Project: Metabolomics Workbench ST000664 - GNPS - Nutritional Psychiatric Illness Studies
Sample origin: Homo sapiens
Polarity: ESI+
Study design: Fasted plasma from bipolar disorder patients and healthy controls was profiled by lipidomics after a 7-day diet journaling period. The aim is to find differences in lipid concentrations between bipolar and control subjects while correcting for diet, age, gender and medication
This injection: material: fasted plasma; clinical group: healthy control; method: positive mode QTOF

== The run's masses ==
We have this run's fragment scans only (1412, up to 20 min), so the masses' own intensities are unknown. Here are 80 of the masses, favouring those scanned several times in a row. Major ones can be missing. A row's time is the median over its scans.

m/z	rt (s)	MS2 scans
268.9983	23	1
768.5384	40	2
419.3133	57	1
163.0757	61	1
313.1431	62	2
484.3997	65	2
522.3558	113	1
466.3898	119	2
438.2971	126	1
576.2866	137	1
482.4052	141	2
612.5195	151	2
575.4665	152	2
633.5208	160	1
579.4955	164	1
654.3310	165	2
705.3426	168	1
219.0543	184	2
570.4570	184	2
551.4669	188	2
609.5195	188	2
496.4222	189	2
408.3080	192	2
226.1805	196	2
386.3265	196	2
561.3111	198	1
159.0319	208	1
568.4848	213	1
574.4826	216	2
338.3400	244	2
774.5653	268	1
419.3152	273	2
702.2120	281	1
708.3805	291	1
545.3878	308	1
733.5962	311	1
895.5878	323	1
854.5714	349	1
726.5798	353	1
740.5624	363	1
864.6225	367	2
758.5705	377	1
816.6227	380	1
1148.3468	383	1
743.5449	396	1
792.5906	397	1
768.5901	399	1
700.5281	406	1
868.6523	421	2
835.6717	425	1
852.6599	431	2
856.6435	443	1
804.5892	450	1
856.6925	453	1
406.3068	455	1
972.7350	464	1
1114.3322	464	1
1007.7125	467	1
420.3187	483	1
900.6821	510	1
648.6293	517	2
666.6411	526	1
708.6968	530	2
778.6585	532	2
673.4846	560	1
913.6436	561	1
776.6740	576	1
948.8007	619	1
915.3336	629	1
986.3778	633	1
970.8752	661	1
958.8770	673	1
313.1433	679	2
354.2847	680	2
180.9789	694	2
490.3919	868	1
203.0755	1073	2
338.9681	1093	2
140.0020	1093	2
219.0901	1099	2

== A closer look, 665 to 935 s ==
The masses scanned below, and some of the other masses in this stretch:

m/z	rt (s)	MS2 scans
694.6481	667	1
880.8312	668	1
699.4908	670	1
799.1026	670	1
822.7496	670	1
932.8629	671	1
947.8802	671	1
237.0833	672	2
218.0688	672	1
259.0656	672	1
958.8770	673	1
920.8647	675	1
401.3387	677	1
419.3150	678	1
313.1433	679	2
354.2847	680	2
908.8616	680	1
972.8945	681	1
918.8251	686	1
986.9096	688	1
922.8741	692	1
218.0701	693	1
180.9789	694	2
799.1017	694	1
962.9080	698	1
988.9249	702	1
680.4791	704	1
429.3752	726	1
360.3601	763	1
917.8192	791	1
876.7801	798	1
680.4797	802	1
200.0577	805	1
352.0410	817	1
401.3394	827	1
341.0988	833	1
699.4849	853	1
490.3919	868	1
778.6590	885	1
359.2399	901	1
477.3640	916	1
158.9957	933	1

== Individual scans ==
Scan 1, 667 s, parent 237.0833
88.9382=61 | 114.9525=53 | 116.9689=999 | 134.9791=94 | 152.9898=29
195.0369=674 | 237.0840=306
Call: Likely inorganic or metal-containing ion. (p = 0.93)

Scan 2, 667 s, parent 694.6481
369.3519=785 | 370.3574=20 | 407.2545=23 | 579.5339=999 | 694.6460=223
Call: Tentative composition C47H84NO2+. (p = 0.78).
Fragment ions: 369.3519 C27H45+; 694.6460 C47H84NO2+ precursor

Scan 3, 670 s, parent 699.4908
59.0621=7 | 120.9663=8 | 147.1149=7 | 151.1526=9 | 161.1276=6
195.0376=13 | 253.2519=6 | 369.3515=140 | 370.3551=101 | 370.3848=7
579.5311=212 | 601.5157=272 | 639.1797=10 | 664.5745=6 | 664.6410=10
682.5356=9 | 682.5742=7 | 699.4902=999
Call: Likely the lipid PA 34:0 (C37H73O8P, [M+Na]+). (p = 0.81).
Fragment ions: 579.5311 C35H72NaO4+; 601.5157 C37H70NaO4+ (H3PO4 lost); 699.4902 C37H73NaO8P+ precursor

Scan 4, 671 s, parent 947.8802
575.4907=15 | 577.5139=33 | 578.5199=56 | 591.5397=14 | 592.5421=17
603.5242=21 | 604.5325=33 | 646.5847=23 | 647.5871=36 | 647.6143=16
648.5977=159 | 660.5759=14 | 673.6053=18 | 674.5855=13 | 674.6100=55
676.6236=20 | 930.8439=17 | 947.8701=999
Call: Tentative composition C60H116NO6+. What was isolated is the M+1 isotope of that ion. (p = 0.74)

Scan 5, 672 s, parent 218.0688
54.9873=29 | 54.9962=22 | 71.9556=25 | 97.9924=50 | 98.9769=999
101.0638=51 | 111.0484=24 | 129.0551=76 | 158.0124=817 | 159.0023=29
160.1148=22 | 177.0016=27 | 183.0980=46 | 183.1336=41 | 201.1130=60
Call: Likely calcium adduct ion: CaC5H17NO4Na+. (p = 0.55)

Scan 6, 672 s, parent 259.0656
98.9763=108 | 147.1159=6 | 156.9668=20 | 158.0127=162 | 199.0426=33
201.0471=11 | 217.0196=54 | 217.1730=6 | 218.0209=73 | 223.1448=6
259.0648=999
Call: Likely iron adduct ion: FeC13H17NO+. (p = 0.67)

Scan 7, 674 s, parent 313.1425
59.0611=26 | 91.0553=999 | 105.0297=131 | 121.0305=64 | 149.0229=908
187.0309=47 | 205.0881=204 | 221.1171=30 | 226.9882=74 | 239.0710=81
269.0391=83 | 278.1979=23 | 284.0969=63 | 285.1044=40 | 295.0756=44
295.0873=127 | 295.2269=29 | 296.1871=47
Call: [M+H]+ of C19H20O4; probably Benzyl butyl phthalate, CCCCOC(=O)c1ccccc1C(=O)OCc1ccccc1 or a near isomer. This scan alone may not settle the call. (p = 0.84).
Fragment ions: 91.0553 C7H7+; 149.0229 C8H5O3+; 239.0710 C15H11O3+ (C4H10O lost)

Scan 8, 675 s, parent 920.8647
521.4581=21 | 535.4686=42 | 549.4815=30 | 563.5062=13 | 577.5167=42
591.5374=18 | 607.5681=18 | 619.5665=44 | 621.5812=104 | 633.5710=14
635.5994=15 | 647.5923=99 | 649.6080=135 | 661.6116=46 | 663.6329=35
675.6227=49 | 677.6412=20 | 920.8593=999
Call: The ion is C58H114NO6+. (p = 1.00).
Fragment ions: 521.4581 C33H61O4+; 563.5062 C36H67O4+; 577.5167 C37H69O4+; 591.5374 C38H71O4+; 607.5681 C39H75O4+; 619.5665 C40H75O4+; 621.5812 C40H77O4+; 635.5994 C41H79O4+; 661.6116 C43H81O4+; 663.6329 C43H83O4+; 677.6412 C44H85O4+; 920.8593 C58H114NO6+ precursor

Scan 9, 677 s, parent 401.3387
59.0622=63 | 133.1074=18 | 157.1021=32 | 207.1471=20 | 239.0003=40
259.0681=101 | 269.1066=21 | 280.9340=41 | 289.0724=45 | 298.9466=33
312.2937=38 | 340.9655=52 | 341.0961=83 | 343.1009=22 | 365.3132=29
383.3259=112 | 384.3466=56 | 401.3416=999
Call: By mass alone: 157.1021 C12H13+. No formula scored well. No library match.

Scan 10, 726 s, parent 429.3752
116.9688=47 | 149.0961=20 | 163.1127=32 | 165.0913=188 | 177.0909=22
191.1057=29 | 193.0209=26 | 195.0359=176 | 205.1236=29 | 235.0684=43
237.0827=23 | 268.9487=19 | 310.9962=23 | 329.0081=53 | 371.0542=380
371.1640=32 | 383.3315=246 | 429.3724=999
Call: The ion is C29H49O2+. This scan alone may not settle the call.

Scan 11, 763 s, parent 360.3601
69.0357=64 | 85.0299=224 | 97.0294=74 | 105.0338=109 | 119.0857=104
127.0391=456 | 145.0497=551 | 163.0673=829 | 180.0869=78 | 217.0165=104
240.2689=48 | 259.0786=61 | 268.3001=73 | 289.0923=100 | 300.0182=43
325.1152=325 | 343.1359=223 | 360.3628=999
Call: By mass alone: 119.0857 C9H11+, 97.0294 C5H5O2+, 85.0299 C4H5O2+. No formula scored well. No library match.

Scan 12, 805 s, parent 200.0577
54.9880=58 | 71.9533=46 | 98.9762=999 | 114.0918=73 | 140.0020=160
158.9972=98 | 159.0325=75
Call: Likely calcium adduct ion: CaC7H14NO3+. (p = 0.58)

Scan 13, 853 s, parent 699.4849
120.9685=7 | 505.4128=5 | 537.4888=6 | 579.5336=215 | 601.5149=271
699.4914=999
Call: Candidate ion formulas, none certain: C39H73O6P2+, score 0.10. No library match.

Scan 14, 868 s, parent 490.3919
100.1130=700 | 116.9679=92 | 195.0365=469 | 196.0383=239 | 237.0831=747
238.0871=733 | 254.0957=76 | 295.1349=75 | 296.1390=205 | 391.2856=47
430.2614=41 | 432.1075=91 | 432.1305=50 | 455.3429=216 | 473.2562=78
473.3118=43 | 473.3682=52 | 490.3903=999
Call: Candidate ion formulas, none certain: C27H56NO4S+, score 0.56. Under C27H56NO4S+: assigned ions: 473.3682 C27H53O4S+, 391.2856 C21H43O4S+, 100.1130 C6H14N+. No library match.

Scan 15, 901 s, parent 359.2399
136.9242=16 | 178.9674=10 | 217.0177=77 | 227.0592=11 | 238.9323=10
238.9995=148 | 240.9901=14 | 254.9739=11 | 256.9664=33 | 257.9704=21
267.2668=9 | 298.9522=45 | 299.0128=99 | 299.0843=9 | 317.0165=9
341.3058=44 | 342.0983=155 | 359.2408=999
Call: Tentative composition C17H36NaO6+. Another ion of the same compound would help confirm this.

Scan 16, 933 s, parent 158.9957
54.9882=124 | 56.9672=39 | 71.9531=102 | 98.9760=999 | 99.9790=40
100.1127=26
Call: Likely inorganic or metal-containing ion. (p = 0.80)

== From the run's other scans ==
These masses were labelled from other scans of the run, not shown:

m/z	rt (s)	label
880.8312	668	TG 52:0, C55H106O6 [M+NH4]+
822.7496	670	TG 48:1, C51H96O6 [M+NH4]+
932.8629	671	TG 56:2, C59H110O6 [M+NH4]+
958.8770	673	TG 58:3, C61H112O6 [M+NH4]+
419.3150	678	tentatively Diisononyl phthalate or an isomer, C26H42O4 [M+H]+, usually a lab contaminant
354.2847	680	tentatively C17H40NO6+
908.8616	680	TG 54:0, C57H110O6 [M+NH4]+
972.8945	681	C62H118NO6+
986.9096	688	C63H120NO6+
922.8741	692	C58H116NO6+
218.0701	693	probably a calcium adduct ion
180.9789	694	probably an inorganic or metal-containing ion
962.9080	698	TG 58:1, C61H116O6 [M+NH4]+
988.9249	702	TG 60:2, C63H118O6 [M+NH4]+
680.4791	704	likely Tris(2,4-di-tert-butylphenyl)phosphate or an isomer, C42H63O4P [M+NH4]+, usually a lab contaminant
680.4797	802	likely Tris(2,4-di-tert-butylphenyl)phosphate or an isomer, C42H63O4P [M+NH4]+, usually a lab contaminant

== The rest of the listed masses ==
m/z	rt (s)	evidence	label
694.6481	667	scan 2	tentatively C47H84NO2+
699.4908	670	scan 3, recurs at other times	likely PA 34:0, C37H73O8P [M+Na]+ (perhaps background, or a peak's tail)
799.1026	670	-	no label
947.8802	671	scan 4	perhaps an isotope peak of C60H116NO6+
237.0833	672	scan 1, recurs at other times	probably an inorganic or metal-containing ion (perhaps background, or a peak's tail)
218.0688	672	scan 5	probably a calcium adduct ion
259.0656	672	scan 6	probably an iron adduct ion
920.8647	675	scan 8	C58H114NO6+
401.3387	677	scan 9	no label
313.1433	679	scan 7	likely Benzyl butyl phthalate or an isomer, C19H20O4 [M+H]+, usually a lab contaminant
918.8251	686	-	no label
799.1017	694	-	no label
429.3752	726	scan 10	probably C29H49O2+
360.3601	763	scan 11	no label
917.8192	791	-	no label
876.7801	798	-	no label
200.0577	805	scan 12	probably a calcium adduct ion
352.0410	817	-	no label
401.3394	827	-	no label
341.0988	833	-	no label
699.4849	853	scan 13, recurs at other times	no label (perhaps background, or a peak's tail)
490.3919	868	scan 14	no label
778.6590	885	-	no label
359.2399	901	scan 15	tentatively C17H36NaO6+
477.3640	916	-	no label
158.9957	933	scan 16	probably an inorganic or metal-containing ion